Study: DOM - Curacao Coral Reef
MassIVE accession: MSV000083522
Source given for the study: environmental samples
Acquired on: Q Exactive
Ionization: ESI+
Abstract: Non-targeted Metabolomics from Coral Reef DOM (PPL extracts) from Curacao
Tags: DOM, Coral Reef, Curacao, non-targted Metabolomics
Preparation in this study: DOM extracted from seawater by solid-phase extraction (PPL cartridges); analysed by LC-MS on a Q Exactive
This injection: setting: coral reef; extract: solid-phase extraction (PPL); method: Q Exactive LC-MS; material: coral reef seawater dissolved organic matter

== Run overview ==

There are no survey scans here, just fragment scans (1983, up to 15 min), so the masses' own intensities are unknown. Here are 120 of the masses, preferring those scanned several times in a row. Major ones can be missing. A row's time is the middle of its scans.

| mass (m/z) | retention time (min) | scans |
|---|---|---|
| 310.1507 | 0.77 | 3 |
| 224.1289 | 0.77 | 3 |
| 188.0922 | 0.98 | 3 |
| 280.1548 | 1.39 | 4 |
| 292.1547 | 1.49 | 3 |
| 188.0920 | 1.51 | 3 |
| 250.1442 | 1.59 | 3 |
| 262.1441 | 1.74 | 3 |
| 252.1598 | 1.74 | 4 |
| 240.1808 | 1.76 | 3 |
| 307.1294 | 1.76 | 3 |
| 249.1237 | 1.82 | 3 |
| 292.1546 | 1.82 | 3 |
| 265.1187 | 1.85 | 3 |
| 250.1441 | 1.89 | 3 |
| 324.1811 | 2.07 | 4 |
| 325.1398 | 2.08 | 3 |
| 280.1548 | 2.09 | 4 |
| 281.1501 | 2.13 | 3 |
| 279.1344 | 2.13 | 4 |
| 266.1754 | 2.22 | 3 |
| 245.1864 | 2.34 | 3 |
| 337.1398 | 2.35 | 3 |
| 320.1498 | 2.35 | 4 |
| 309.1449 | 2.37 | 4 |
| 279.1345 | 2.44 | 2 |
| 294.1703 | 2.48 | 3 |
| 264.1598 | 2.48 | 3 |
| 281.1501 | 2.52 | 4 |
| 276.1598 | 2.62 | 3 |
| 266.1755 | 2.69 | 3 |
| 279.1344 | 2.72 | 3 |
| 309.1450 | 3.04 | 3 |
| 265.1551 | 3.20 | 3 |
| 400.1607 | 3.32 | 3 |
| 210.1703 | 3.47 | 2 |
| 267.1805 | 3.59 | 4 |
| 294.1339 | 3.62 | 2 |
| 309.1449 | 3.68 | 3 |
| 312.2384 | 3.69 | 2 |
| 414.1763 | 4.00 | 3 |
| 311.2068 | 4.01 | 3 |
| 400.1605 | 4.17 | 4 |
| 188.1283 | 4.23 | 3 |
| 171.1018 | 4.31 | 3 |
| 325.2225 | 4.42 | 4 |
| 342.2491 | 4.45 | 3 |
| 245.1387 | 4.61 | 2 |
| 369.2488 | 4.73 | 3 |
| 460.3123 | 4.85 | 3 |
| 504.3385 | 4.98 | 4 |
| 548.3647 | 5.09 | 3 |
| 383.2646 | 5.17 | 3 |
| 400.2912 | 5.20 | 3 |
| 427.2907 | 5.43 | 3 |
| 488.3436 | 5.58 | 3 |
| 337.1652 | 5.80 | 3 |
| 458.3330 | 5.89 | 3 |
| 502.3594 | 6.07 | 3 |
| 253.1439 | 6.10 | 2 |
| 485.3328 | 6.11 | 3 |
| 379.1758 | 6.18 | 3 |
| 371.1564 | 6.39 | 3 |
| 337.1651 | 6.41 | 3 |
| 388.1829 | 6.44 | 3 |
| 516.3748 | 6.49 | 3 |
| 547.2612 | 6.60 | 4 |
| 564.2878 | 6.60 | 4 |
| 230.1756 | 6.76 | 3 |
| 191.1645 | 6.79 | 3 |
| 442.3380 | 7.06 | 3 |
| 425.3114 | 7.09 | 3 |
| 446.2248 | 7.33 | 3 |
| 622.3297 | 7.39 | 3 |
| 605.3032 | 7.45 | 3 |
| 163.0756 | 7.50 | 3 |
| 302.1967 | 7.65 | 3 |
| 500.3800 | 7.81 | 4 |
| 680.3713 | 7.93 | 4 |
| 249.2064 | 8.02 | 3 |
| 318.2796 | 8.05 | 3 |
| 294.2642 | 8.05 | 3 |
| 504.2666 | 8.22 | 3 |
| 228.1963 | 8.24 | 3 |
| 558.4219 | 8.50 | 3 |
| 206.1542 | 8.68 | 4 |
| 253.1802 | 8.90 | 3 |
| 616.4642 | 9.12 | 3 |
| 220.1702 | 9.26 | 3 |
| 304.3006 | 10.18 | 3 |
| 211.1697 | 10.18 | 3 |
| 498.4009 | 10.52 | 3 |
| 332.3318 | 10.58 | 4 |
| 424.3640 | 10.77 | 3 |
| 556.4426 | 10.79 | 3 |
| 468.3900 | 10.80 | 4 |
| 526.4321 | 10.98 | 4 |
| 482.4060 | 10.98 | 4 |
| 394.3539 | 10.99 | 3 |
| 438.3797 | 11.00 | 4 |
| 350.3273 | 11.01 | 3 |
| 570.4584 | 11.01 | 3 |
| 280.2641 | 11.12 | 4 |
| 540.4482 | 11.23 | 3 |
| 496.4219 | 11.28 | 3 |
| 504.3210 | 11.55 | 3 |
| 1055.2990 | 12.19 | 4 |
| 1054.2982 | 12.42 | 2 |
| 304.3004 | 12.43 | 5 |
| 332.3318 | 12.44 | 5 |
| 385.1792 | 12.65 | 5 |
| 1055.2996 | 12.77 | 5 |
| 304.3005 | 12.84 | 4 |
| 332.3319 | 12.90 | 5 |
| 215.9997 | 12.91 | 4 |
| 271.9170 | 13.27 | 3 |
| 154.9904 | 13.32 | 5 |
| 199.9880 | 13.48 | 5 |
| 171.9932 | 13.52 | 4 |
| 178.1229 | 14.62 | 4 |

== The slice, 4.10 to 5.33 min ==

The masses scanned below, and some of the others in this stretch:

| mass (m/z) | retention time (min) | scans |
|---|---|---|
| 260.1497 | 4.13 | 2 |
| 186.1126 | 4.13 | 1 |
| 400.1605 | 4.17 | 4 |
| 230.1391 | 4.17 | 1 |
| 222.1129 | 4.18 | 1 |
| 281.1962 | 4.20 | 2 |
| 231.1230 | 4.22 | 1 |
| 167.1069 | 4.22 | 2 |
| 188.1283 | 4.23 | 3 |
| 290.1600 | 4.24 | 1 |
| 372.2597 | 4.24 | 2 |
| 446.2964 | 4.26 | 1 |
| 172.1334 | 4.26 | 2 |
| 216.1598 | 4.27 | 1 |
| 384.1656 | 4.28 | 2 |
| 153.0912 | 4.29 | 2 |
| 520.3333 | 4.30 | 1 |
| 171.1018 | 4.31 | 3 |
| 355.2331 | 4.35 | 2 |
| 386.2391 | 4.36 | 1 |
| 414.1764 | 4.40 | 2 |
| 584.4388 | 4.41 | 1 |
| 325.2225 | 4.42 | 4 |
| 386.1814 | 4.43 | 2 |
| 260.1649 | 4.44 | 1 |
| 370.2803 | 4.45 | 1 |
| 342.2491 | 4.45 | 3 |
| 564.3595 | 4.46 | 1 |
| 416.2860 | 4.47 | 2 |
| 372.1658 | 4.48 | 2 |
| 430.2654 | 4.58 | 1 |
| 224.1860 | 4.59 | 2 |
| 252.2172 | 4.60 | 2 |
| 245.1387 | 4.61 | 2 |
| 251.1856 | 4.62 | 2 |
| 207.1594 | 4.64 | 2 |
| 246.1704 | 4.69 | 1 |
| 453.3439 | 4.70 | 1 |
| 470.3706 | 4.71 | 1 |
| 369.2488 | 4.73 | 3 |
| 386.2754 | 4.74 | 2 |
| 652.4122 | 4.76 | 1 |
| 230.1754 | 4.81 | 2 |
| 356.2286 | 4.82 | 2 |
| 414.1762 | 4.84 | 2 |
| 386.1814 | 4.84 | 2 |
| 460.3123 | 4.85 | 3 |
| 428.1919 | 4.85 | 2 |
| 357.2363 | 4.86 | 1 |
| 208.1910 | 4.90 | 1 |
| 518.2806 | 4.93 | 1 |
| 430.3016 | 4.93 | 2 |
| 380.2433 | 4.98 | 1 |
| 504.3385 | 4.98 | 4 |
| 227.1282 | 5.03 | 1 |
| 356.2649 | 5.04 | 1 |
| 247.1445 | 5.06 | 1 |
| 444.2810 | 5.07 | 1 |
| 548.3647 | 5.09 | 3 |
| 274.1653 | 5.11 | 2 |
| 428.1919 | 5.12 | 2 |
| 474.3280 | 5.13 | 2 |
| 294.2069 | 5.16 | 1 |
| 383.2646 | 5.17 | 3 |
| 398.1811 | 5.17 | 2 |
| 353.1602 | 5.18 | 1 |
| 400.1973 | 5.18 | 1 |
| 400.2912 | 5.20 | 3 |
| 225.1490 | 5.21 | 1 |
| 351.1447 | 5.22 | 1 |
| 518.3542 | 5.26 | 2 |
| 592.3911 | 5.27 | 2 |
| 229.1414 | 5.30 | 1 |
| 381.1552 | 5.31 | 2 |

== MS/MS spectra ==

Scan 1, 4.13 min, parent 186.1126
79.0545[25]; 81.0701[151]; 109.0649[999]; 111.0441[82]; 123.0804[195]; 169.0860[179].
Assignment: The ion is C9H16NO3+.
Peak assignments:
- 81.0701: C6H9+
- 109.0649: C7H9O+ loss of C2H7NO2
- 111.0441: C6H7O2+ loss of C3H9NO
- 123.0804: C8H11O+ loss of CH5NO2
- 169.0860: C9H13O3+ loss of NH3

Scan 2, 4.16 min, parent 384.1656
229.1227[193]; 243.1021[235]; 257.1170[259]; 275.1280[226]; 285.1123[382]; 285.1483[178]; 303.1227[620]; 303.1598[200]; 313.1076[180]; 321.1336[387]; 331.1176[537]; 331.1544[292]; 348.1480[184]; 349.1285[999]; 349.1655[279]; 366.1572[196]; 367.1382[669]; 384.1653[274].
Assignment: The ion is C18H26NO8+.
Peak assignments:
- 229.1227: C15H17O2+
- 243.1021: C15H15O3+
- 257.1170: C16H17O3+
- 275.1280: C16H19O4+
- 285.1123: C17H17O4+
- 303.1227: C17H19O5+
- 313.1076: C18H17O5+
- 321.1336: C17H21O6+ loss of CH5NO2
- 331.1176: C18H19O6+ loss of 2 H2O + NH3
- 349.1285: C18H21O7+ loss of H2O + NH3
- 367.1382: C18H23O8+ loss of NH3
- 384.1653: precursor

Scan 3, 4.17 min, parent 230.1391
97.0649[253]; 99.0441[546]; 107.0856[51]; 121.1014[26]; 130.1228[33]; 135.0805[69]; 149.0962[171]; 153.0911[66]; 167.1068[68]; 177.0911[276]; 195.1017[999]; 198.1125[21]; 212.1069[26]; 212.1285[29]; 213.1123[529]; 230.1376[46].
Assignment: The ion is C11H20NO4+. Likely class: Lactones.
Peak assignments:
- 97.0649: C6H9O+
- 99.0441: C5H7O2+
- 107.0856: C8H11+
- 135.0805: C9H11O+
- 149.0962: C10H13O+
- 153.0911: C9H13O2+ loss of C2H7NO2
- 167.1068: C10H15O2+ loss of CH5NO2
- 177.0911: C11H13O2+ loss of 2 H2O + NH3
- 195.1017: C11H15O3+ loss of H2O + NH3
- 213.1123: C11H17O4+ loss of NH3
- 230.1376: precursor

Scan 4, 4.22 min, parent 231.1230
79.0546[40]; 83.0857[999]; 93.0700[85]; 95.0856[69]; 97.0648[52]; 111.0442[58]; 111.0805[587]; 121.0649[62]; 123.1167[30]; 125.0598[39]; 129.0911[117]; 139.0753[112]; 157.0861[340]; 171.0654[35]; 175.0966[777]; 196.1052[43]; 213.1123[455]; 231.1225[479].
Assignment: The ion is C11H19O5+.
Peak assignments:
- 83.0857: C6H11+
- 93.0700: C7H9+
- 95.0856: C7H11+
- 97.0648: C6H9O+
- 111.0442: C6H7O2+
- 111.0805: C7H11O+
- 121.0649: C8H9O+
- 129.0911: C7H13O2+
- 139.0753: C8H11O2+ loss of C3H8O3
- 157.0861: C8H13O3+ loss of C3H6O2
- 175.0966: C8H15O4+ loss of C3H4O
- 213.1123: C11H17O4+ loss of H2O
- 231.1225: precursor
Ranked candidates for C11H18O5 [M+H]+:
- 8-(oxiran-2-ylmethoxy)-8-oxooctanoic acid, O=C(O)CCCCCCC(=O)OCC1CO1: 0.24
- O=C1CCCCCCC(=O)OC(CO)CO1 (in silico): 0.03
- none of these: 0.73

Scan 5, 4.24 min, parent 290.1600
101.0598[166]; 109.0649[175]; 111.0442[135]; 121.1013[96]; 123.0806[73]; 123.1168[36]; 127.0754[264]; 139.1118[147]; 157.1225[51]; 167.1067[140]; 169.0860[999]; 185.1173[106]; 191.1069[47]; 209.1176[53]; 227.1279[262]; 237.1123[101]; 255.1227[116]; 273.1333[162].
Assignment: Likely formula C13H20O6 ([M+NH4]+, ion C13H24NO6+).
Peak assignments:
- 101.0598: C5H9O2+
- 109.0649: C7H9O+
- 111.0442: C6H7O2+
- 121.1013: C9H13+
- 123.0806: C8H11O+
- 127.0754: C7H11O2+
- 139.1118: C9H15O+
- 157.1225: C9H17O2+
- 167.1067: C10H15O2+
- 169.0860: C9H13O3+
- 185.1173: C10H17O3+
- 191.1069: C12H15O2+
- 209.1176: C12H17O3+
- 227.1279: C12H19O4+ loss of CH5NO2
- 237.1123: C13H17O4+ loss of 2 H2O + NH3
- 255.1227: C13H19O5+ loss of H2O + NH3
- 273.1333: C13H21O6+ loss of NH3
Ranked candidates for C13H20O6 [M+NH4]+:
- 6,8-dioxotridecanedioic acid, O=C(O)CCCCC(=O)CC(=O)CCCCC(=O)O: 0.05
- CCC1CC(=O)OC(C)CC(=O)OC(C)CC(=O)O1: 0.03
- CC(C)(CC(=O)CC(=O)CC(C)(C)C(=O)O)C(=O)O (in silico): 0.03
- none of these: 0.89

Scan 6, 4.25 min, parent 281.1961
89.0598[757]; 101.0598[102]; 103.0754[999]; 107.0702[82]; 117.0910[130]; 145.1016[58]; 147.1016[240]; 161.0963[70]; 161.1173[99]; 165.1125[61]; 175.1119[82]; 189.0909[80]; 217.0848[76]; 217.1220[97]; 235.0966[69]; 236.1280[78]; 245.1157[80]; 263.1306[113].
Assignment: Likely formula C13H28O6 ([M+H]+, ion C13H29O6+). Likely class: Organooxygen compounds.
Peak assignments:
- 89.0598: C4H9O2+
- 101.0598: C5H9O2+
- 103.0754: C5H11O2+
- 107.0702: C4H11O3+
- 117.0910: C6H13O2+
- 145.1016: C11H13+
- 147.1016: C7H15O3+
- 161.1173: C8H17O3+
- 165.1125: C7H17O4+

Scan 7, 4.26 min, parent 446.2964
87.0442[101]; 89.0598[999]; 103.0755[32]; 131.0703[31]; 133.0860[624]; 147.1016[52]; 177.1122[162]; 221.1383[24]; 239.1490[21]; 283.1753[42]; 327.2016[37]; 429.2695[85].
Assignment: Likely formula C19H40O10 ([M+NH4]+, ion C19H44NO10+). Likely class: Organooxygen compounds.
Peak assignments:
- 87.0442: C4H7O2+
- 89.0598: C4H9O2+
- 133.0860: C6H13O3+
- 147.1016: C7H15O3+
- 177.1122: C8H17O4+
- 283.1753: C12H27O7+
- 429.2695: C19H41O10+ loss of NH3
Ranked candidates for C19H40O10 [M+NH4]+:
- CC(O)COCCOCCOCCOCCOCCOCCOCCOCCO: 0.27
- CC(CO)OCCOCCOCCOCCOCCOCCOCCOCCO (in silico): 0.09
- nonaethylene glycol monomethyl ether, COCCOCCOCCOCCOCCOCCOCCOCCOCCO: 0.07
- OCCCOCCOCCOCCOCCOCCOCCOCCOCCO (in silico): 0.04
- none of these: 0.53

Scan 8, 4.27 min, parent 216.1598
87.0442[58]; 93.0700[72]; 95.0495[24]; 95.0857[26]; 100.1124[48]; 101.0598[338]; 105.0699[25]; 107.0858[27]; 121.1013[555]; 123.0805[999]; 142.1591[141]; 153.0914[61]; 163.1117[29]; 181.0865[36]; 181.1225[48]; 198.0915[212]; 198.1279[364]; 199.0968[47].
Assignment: Likely formula C11H18O3 ([M+NH4]+, ion C11H22NO3+).
Peak assignments:
- 87.0442: C4H7O2+
- 93.0700: C7H9+
- 101.0598: C5H9O2+
- 121.1013: C9H13+
- 123.0805: C8H11O+
- 153.0914: C9H13O2+
- 181.1225: C11H17O2+ loss of H2O + NH3
Ranked candidates for C11H18O3 [M+NH4]+:
- undecane-2,5,10-trione, CC(=O)CCCCC(=O)CCC(C)=O: 0.05
- undecane-2,6,10-trione, CC(=O)CCCC(=O)CCCC(C)=O: 0.05
- 5-acetylnonane-2,8-dione, CC(=O)CCC(CCC(C)=O)C(C)=O: 0.04
- none of these: 0.86

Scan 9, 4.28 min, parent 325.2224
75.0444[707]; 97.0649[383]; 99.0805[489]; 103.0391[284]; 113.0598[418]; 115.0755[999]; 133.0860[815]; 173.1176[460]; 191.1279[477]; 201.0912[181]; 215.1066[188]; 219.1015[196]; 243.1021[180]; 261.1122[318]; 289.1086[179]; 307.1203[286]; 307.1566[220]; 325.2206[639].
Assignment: Likely formula C15H32O7 ([M+H]+, ion C15H33O7+).
Peak assignments:
- 75.0444: C3H7O2+
- 97.0649: C6H9O+
- 99.0805: C6H11O+
- 103.0391: C4H7O3+
- 113.0598: C6H9O2+
- 115.0755: C6H11O2+
- 133.0860: C6H13O3+
- 173.1176: C9H17O3+
- 191.1279: C9H19O4+
- 325.2206: precursor

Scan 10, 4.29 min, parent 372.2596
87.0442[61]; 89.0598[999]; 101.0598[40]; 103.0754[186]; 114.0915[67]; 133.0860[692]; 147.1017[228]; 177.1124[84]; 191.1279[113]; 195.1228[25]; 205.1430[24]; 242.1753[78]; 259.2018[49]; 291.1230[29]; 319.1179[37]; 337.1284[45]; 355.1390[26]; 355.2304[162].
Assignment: Likely formula C16H34O8 ([M+NH4]+, ion C16H38NO8+). Likely class: Organooxygen compounds.
Peak assignments:
- 87.0442: C4H7O2+
- 89.0598: C4H9O2+
- 103.0754: C5H11O2+
- 133.0860: C6H13O3+
- 147.1017: C7H15O3+
- 177.1124: C8H17O4+
- 191.1279: C9H19O4+
- 242.1753: C13H24NO3+
Ranked candidates for C16H34O8 [M+NH4]+:
- COCCOCCOCCOCCOCCOCCOCCOC: 0.08
- CC(O)COC(C)COCCOCCOCCOCCOCCO (in silico): 0.06
- OCCCOCCOCCOCCOCCOCCOCCCO: 0.04
- none of these: 0.82

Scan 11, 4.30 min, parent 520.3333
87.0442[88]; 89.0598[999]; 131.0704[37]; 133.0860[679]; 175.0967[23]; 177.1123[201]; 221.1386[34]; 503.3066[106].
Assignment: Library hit: undecaethylene glycol; C22H46O12; [M+NH4]+; OCCOCCOCCOCCOCCOCCOCCOCCOCCOCCOCCO.
Peak assignments:
- 87.0442: C4H7O2+
- 89.0598: C4H9O2+ from *CCOCCO
- 131.0704: C6H11O3+
- 133.0860: C6H13O3+ from *CCOCCOCCO
- 175.0967: C8H15O4+
- 177.1123: C8H17O4+ from *CCOCCOCCOCCO
- 221.1386: C10H21O5+ from *CCOCCOCCOCCOCCO
- 503.3066: C22H47O12+ loss of NH3

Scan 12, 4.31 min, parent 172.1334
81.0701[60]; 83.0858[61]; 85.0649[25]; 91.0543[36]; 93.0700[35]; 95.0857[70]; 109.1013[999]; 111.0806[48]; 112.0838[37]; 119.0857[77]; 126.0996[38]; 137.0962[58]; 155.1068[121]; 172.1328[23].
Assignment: Likely formula C9H14O2 ([M+NH4]+, ion C9H18NO2+).
Peak assignments:
- 81.0701: C6H9+ loss of C3H9NO2
- 83.0858: C6H11+ loss of C3H7NO2
- 95.0857: C7H11+ loss of C2H7NO2
- 109.1013: C8H13+ loss of CH5NO2
- 111.0806: C7H11O+ loss of C2H7NO
- 119.0857: C9H11+ loss of 2 H2O + NH3
- 137.0962: C9H13O+ loss of H2O + NH3
- 155.1068: C9H15O2+ loss of NH3
- 172.1328: precursor

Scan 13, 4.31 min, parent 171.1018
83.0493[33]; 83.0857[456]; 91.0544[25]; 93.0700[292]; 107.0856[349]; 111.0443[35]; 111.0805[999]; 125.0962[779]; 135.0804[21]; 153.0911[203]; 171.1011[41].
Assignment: The ion is C9H15O3+.
Peak assignments:
- 83.0857: C6H11+ loss of C3H4O3
- 93.0700: C7H9+ loss of C2H6O3
- 107.0856: C8H11+ loss of CH2O2 + H2O
- 111.0805: C7H11O+ loss of C2H4O2
- 125.0962: C8H13O+ loss of CH2O2
- 153.0911: C9H13O2+ loss of H2O
- 171.1011: precursor

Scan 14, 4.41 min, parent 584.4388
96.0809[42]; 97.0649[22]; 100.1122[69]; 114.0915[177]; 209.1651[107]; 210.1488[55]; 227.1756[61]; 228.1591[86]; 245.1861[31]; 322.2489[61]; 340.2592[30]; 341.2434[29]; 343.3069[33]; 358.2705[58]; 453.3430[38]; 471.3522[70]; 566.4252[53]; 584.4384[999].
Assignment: Likely NCCCCCC(=O)NCCCCCC(=O)NCCCCCC(=O)NCCCCCC(=O)NCCCCCC(=O)O (C30H57N5O6, [M+H]+). Likely class: Fatty Acyls.
Peak assignments:
- 96.0809: C6H10N+
- 97.0649: C6H9O+
- 100.1122: C6H14N+
- 114.0915: C6H12NO+ from *C(=O)CCCCCN
- 209.1651: C12H21N2O+
- 210.1488: C12H20NO2+
- 227.1756: C12H23N2O2+ from *C(=O)CCCCCNC(=O)CCCCCN
- 228.1591: C12H22NO3+ from *CCCCCC(=O)NCCCCCC(=O)O
- 245.1861: C12H25N2O3+ from *NCCCCCC(=O)NCCCCCC(=O)O
- 322.2489: C18H32N3O2+
- 340.2592: C18H34N3O3+ from *C(=O)CCCCCNC(=O)CCCCCNC(=O)CCCCCN
- 341.2434: C18H33N2O4+ from *CCCCCC(=O)NCCCCCC(=O)NCCCCCC(=O)O
- 343.3069: C18H39N4O2+
- 358.2705: C18H36N3O4+ from *NCCCCCC(=O)NCCCCCC(=O)NCCCCCC(=O)O
- 453.3430: C24H45N4O4+ from *C(=O)CCCCCNC(=O)CCCCCNC(=O)CCCCCNC(=O)CCCCCN
- 584.4384: precursor
Ranked candidates for C30H57N5O6 [M+H]+:
- NCCCCCC(=O)NCCCCCC(=O)NCCCCCC(=O)NCCCCCC(=O)NCCCCCC(=O)O: 0.77
- none of these: 0.23

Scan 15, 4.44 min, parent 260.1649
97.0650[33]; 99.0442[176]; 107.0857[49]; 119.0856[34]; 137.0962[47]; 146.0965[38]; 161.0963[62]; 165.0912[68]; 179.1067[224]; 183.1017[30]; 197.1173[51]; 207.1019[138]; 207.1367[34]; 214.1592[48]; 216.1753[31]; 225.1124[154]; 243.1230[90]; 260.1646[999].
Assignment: Ion formula probably C16H22NO2+.
Peak assignments:
- 97.0650: C6H9O+
- 99.0442: C5H7O2+
- 107.0857: C8H11+
- 119.0856: C9H11+
- 137.0962: C9H13O+
- 146.0965: C10H12N+
- 161.0963: C11H13O+ loss of C5H9NO
- 165.0912: C10H13O2+ loss of C6H9N
- 179.1067: C11H15O2+ loss of C5H7N
- 214.1592: C15H20N+ loss of CH2O2
- 216.1753: C15H22N+ loss of CO2
- 260.1646: precursor

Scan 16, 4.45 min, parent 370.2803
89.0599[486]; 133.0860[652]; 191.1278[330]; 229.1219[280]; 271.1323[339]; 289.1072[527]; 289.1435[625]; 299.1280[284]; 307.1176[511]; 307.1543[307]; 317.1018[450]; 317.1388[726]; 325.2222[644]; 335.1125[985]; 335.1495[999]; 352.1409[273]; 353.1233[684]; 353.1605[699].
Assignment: The ion is C17H40NO7+. A better scan would help confirm this. Much of the strong signal is not assigned to this ion.

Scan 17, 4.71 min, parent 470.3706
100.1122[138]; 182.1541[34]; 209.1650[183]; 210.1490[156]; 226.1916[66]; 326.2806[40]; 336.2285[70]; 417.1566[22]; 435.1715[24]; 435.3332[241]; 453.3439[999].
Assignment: Tentatively O=C1CCCCC(=O)NCCCCCCNC(=O)CCCCC(=O)NCCCCCCN1 (C24H44N4O4, [M+NH4]+). Likely class: Lactams.
Peak assignments:
- 100.1122: C6H14N+
- 209.1650: C12H21N2O+
- 210.1490: C12H20NO2+
- 226.1916: C12H24N3O+
- 326.2806: C18H36N3O2+
- 435.3332: C24H43N4O3+ loss of H2O + NH3
- 453.3439: C24H45N4O4+ loss of NH3
Ranked candidates for C24H44N4O4 [M+NH4]+:
- O=C1CCCCC(=O)NCCCCCCNC(=O)CCCCC(=O)NCCCCCCN1: 0.68
- none of these: 0.32

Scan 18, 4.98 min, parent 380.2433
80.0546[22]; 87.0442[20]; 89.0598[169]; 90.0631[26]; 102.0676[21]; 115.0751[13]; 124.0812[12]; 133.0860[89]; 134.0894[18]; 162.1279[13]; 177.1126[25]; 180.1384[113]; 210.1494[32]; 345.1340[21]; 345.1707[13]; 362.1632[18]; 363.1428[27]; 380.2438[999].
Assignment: Ion formula probably C21H34NO5+.
Peak assignments:
- 87.0442: C4H7O2+
- 115.0751: C6H11O2+
- 162.1279: C11H16N+
- 180.1384: C11H18NO+
- 210.1494: C12H20NO2+
- 380.2438: precursor

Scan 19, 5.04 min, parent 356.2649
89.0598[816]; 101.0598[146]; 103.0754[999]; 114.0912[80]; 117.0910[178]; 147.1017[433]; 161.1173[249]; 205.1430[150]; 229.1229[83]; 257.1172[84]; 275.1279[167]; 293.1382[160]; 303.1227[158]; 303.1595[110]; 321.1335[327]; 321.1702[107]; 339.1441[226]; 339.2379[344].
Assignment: Likely formula C16H34O7 ([M+NH4]+, ion C16H38NO7+). Likely class: Organooxygen compounds.
Peak assignments:
- 89.0598: C4H9O2+
- 101.0598: C5H9O2+
- 103.0754: C5H11O2+
- 117.0910: C6H13O2+
- 147.1017: C7H15O3+
- 161.1173: C8H17O3+
- 339.2379: C16H35O7+ loss of NH3

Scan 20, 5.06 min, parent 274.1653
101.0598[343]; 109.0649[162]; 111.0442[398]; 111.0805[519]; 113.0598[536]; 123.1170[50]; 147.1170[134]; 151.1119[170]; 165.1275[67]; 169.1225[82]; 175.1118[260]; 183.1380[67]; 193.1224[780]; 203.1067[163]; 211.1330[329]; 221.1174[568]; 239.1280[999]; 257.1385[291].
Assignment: Likely formula C13H20O5 ([M+NH4]+, ion C13H24NO5+).
Peak assignments:
- 101.0598: C5H9O2+
- 109.0649: C7H9O+
- 111.0442: C6H7O2+
- 111.0805: C7H11O+
- 113.0598: C6H9O2+
- 123.1170: C9H15+
- 147.1170: C11H15+
- 151.1119: C10H15O+
- 165.1275: C11H17O+
- 169.1225: C10H17O2+
- 175.1118: C12H15O+
- 183.1380: C11H19O2+ loss of C2H5NO3
- 193.1224: C12H17O2+
- 203.1067: C13H15O2+
- 211.1330: C12H19O3+ loss of CH5NO2
- 221.1174: C13H17O3+ loss of 2 H2O + NH3
- 239.1280: C13H19O4+ loss of H2O + NH3
- 257.1385: C13H21O5+ loss of NH3
Ranked candidates for C13H20O5 [M+NH4]+:
- CC1CC(C)(C2OC(=O)C(C)C(O)C2C)OC1=O: 0.37
- CC(=O)C1(C)CC2(O)CC(C)(C(C)=O)OC2(C)O1: 0.08
- none of these: 0.55

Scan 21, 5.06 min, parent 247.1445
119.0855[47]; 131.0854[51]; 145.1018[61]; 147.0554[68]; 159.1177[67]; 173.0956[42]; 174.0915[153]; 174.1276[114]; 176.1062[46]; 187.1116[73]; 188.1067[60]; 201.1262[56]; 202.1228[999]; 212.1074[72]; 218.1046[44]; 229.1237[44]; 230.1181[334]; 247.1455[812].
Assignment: The ion is C14H19N2O2+.
Peak assignments:
- 119.0855: C9H11+
- 131.0854: C10H11+
- 145.1018: C11H13+
- 147.0554: C8H7N2O+
- 159.1177: C12H15+ loss of C2H4N2O2
- 173.0956: C12H13O+ loss of C2H6N2O
- 174.0915: C11H12NO+ loss of C3H7NO
- 174.1276: C12H16N+ loss of C2H3NO2
- 176.1062: C11H14NO+ loss of C3H5NO
- 187.1116: C13H15O+ loss of CH4N2O
- 188.1067: C12H14NO+ loss of C2H5NO
- 202.1228: C13H16NO+ loss of CH3NO
- 212.1074: C14H14NO+ loss of H2O + NH3
- 230.1181: C14H16NO2+ loss of NH3
- 247.1455: precursor

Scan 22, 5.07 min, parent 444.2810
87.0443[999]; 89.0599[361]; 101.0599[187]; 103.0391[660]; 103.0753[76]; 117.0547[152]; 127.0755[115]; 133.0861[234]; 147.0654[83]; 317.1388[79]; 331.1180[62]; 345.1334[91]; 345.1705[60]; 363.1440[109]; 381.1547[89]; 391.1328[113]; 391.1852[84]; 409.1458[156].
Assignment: Likely formula C19H38O10 ([M+NH4]+, ion C19H42NO10+).
Peak assignments:
- 87.0443: C4H7O2+
- 89.0599: C4H9O2+
- 101.0599: C5H9O2+
- 103.0391: C4H7O3+
- 103.0753: C5H11O2+
- 117.0547: C5H9O3+
- 127.0755: C7H11O2+
- 133.0861: C6H13O3+
- 147.0654: C6H11O4+

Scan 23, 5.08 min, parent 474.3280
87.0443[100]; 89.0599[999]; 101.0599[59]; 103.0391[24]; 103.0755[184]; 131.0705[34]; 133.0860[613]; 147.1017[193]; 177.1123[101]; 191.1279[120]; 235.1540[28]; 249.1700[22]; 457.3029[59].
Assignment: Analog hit: undecaethylene glycol | OCCOCCOCCOCCOCCOCCOCCOCCOCCOCCOCCO | [M+NH4]+ | delta -46.0055 | -CH2O2. That gives C21H44O10 ([M+NH4]+). The link is tentative.
Peak assignments:
- 87.0443: C4H7O2+
- 89.0599: C4H9O2+
- 131.0705: C6H11O3+
- 133.0860: C6H13O3+
- 177.1123: C8H17O4+

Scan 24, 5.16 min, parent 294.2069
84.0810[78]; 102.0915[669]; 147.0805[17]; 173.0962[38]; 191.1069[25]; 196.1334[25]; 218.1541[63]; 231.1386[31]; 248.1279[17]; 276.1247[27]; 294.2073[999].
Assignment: Formula C17H27NO3 ([M+H]+), rings plus double bonds: 5. No structure assigned.
Peak assignments:
- 84.0810: C5H10N+
- 102.0915: C5H12NO+
- 218.1541: C14H20NO+ loss of C3H8O2
- 231.1386: C15H19O2+
- 294.2073: precursor

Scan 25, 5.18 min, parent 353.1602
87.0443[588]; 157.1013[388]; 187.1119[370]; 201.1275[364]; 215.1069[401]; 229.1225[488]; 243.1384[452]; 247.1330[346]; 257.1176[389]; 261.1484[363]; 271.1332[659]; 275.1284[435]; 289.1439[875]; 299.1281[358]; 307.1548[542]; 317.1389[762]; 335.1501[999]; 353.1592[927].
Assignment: Likely formula C18H24O7 ([M+H]+, ion C18H25O7+).
Peak assignments:
- 87.0443: C4H7O2+
- 157.1013: C12H13+
- 187.1119: C13H15O+
- 201.1275: C14H17O+
- 215.1069: C14H15O2+
- 229.1225: C15H17O2+
- 243.1384: C16H19O2+
- 247.1330: C15H19O3+
- 257.1176: C16H17O3+
- 261.1484: C16H21O3+ loss of C2H4O4
- 271.1332: C17H19O3+
- 275.1284: C16H19O4+ loss of C2H6O3
- 289.1439: C17H21O4+ loss of CH2O2 + H2O
- 299.1281: C18H19O4+ loss of 3 H2O
- 307.1548: C17H23O5+ loss of CH2O2
- 317.1389: C18H21O5+ loss of 2 H2O
- 335.1501: C18H23O6+ loss of H2O
- 353.1592: precursor

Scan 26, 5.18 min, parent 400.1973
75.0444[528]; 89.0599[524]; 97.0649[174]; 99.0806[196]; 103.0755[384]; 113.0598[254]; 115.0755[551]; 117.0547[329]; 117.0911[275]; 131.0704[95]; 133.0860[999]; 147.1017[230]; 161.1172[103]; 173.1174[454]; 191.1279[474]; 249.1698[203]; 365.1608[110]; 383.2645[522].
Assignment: Likely formula C19H26O8 ([M+NH4]+, ion C19H30NO8+).
Peak assignments:
- 75.0444: C3H7O2+
- 89.0599: C4H9O2+
- 97.0649: C6H9O+
- 99.0806: C6H11O+
- 103.0755: C5H11O2+
- 113.0598: C6H9O2+
- 115.0755: C6H11O2+
- 117.0547: C5H9O3+
- 117.0911: C6H13O2+
- 131.0704: C6H11O3+
- 133.0860: C6H13O3+
- 147.1017: C7H15O3+
- 161.1172: C8H17O3+
- 173.1174: C9H17O3+
- 191.1279: C9H19O4+
- 249.1698: C12H25O5+
- 365.1608: C19H25O7+ loss of H2O + NH3

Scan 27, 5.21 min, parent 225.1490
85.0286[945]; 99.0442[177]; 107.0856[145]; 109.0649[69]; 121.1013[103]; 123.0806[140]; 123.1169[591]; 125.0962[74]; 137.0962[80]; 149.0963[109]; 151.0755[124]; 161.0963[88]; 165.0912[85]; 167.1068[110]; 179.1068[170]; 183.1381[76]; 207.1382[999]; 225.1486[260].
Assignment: The ion is C13H21O3+.
Peak assignments:
- 85.0286: C4H5O2+
- 99.0442: C5H7O2+
- 107.0856: C8H11+
- 109.0649: C7H9O+
- 121.1013: C9H13+
- 123.0806: C8H11O+
- 123.1169: C9H15+
- 125.0962: C8H13O+
- 137.0962: C9H13O+ loss of C4H8O2
- 149.0963: C10H13O+ loss of C3H8O2
- 151.0755: C9H11O2+ loss of C4H10O
- 161.0963: C11H13O+
- 165.0912: C10H13O2+ loss of C3H8O
- 167.1068: C10H15O2+ loss of C3H6O
- 179.1068: C11H15O2+ loss of C2H6O
- 183.1381: C11H19O2+ loss of C2H2O
- 207.1382: C13H19O2+ loss of H2O
- 225.1486: precursor

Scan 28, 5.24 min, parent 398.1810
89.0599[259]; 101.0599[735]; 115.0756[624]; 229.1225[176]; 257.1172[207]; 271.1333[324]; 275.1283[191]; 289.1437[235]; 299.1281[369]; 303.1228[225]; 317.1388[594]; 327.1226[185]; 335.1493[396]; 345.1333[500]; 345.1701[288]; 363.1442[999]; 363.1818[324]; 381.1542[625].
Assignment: Likely formula C19H24O8 ([M+NH4]+, ion C19H28NO8+).
Peak assignments:
- 89.0599: C4H9O2+
- 101.0599: C5H9O2+
- 115.0756: C6H11O2+
- 229.1225: C15H17O2+
- 257.1172: C16H17O3+
- 271.1333: C17H19O3+
- 275.1283: C16H19O4+
- 289.1437: C17H21O4+
- 299.1281: C18H19O4+
- 303.1228: C17H19O5+
- 317.1388: C18H21O5+
- 327.1226: C19H19O5+
- 335.1493: C18H23O6+ loss of CH5NO2
- 345.1333: C19H21O6+ loss of 2 H2O + NH3
- 363.1442: C19H23O7+ loss of H2O + NH3
- 381.1542: C19H25O8+ loss of NH3

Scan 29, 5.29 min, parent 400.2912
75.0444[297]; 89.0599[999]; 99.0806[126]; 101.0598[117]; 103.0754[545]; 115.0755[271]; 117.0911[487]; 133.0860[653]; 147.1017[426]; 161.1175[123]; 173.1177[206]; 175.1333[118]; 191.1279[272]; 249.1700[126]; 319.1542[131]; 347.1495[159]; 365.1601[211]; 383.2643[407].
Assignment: Likely formula C18H38O8 ([M+NH4]+, ion C18H42NO8+).
Peak assignments:
- 75.0444: C3H7O2+
- 89.0599: C4H9O2+
- 99.0806: C6H11O+
- 101.0598: C5H9O2+
- 103.0754: C5H11O2+
- 115.0755: C6H11O2+
- 117.0911: C6H13O2+
- 133.0860: C6H13O3+
- 147.1017: C7H15O3+
- 161.1175: C8H17O3+
- 173.1177: C9H17O3+
- 175.1333: C9H19O3+
- 191.1279: C9H19O4+
- 383.2643: C18H39O8+ loss of NH3

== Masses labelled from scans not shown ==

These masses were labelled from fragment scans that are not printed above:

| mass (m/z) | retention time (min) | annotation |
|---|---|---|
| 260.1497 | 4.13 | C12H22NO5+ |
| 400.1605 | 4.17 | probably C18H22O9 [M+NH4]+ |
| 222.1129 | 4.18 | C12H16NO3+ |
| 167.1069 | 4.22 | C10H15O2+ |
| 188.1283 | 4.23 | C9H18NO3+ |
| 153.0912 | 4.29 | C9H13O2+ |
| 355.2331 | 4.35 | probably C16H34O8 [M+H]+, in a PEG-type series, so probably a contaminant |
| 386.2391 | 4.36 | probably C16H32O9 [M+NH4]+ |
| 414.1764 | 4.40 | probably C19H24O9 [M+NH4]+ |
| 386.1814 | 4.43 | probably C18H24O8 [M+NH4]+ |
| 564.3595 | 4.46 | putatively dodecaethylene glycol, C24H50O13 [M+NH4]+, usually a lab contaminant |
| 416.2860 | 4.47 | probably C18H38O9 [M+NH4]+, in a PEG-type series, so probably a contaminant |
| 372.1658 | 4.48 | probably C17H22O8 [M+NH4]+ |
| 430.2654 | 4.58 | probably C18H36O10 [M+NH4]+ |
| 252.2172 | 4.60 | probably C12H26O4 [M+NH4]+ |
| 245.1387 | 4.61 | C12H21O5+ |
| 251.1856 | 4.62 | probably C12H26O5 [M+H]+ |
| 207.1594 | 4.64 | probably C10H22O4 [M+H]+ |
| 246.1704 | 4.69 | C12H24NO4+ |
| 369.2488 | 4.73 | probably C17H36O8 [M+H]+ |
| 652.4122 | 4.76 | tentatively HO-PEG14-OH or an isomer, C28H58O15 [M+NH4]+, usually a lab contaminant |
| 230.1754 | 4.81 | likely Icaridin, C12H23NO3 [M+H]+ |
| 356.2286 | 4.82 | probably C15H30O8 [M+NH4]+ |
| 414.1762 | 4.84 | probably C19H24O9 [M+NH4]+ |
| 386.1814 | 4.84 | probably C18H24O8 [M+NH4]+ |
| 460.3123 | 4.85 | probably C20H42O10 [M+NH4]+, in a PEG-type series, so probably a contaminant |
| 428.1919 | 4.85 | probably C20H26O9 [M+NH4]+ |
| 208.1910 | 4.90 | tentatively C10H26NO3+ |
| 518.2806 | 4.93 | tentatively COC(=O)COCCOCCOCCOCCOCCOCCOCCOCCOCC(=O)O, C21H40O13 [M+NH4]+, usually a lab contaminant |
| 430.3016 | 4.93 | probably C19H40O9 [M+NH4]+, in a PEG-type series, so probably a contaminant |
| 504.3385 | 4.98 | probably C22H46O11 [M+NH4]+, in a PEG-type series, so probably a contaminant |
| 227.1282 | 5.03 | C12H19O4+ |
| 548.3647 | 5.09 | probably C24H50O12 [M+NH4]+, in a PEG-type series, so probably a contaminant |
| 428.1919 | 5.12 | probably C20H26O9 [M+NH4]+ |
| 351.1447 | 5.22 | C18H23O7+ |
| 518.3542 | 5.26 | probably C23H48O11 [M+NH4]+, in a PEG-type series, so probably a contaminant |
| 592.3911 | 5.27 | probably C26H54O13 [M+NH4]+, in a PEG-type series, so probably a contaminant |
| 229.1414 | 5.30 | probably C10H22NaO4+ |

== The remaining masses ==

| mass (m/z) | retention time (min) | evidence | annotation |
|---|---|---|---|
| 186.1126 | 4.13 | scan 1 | C9H16NO3+ |
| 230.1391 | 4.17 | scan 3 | C11H20NO4+ |
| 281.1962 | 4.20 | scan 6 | probably C13H28O6 [M+H]+ |
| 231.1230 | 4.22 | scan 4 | C11H19O5+ |
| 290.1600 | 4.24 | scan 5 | probably C13H20O6 [M+NH4]+ |
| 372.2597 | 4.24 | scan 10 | probably C16H34O8 [M+NH4]+, in a PEG-type series, so probably a contaminant |
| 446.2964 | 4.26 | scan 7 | probably C19H40O10 [M+NH4]+, in a PEG-type series, so probably a contaminant |
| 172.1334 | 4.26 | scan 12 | probably C9H14O2 [M+NH4]+ |
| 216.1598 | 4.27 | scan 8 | probably C11H18O3 [M+NH4]+ |
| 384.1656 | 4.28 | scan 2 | C18H26NO8+ |
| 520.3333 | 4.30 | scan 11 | putatively undecaethylene glycol, C22H46O12 [M+NH4]+, usually a lab contaminant |
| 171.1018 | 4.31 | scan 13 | C9H15O3+ |
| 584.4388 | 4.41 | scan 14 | likely NCCCCCC(=O)NCCCCCC(=O)NCCCCCC(=O)NCCCCCC(=O)NCCCCCC(=O)O, C30H57N5O6 [M+H]+, usually a lab contaminant |
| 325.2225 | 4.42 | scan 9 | probably C15H32O7 [M+H]+ |
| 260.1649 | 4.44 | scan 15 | tentatively C16H22NO2+ |
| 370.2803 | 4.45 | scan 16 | probably C17H40NO7+ (the spectrum may be mixed) |
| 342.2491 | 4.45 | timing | probably [M+NH4]+ of the molecule that gives 325.2225 (C15H32O7) |
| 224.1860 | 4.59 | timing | probably [M+NH4]+ of the molecule that gives 207.1594 (C10H22O4) |
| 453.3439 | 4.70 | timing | probably [M+H]+ of the molecule that gives 470.3706 (tentatively O=C1CCCCC(=O)NCCCCCCNC(=O)CCCCC(=O)NCCCCCCN1), usually a lab contaminant |
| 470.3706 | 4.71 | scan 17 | tentatively O=C1CCCCC(=O)NCCCCCCNC(=O)CCCCC(=O)NCCCCCCN1, C24H44N4O4 [M+NH4]+, usually a lab contaminant |
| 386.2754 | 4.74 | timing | probably [M+NH4]+ of the molecule that gives 369.2488 (C17H36O8) |
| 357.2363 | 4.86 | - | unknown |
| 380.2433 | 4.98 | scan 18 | tentatively C21H34NO5+ |
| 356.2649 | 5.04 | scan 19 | probably C16H34O7 [M+NH4]+, in a PEG-type series, so probably a contaminant |
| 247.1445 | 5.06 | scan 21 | C14H19N2O2+ |
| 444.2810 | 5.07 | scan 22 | probably C19H38O10 [M+NH4]+ |
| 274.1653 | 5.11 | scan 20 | probably C13H20O5 [M+NH4]+ |
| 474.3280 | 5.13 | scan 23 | probably C21H44O10 [M+NH4]+, in a PEG-type series, so probably a contaminant |
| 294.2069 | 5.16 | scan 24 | probably C17H27NO3 [M+H]+ |
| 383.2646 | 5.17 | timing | probably [M+H]+ of the molecule that gives 400.2912 (C18H38O8), in a PEG-type series, so probably a contaminant |
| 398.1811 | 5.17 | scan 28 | probably C19H24O8 [M+NH4]+ |
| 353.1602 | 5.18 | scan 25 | probably C18H24O7 [M+H]+ |
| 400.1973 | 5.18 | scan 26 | probably C19H26O8 [M+NH4]+ |
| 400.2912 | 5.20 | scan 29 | probably C18H38O8 [M+NH4]+, in a PEG-type series, so probably a contaminant |
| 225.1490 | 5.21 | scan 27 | C13H21O3+ |
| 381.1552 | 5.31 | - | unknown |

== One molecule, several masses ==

- At 4.42 min, 2 masses probably come from one molecule, C15H32O7: 325.2225 [M+H]+ and 342.2491 [M+NH4]+.
- At 4.64 min, 2 masses probably come from one molecule, C10H22O4: 207.1594 [M+H]+ and 224.1860 [M+NH4]+.
- At 4.71 min, 2 masses probably come from one molecule, tentatively O=C1CCCCC(=O)NCCCCCCNC(=O)CCCCC(=O)NCCCCCCN1 (C24H44N4O4), usually a lab contaminant: 470.3706 [M+NH4]+ and 453.3439 [M+H]+.
- At 4.73 min, 2 masses probably come from one molecule, C17H36O8: 369.2488 [M+H]+ and 386.2754 [M+NH4]+.
- At 5.20 min, 2 masses probably come from one molecule, C18H38O8, in a PEG-type series, so probably a contaminant: 400.2912 [M+NH4]+ and 383.2646 [M+H]+.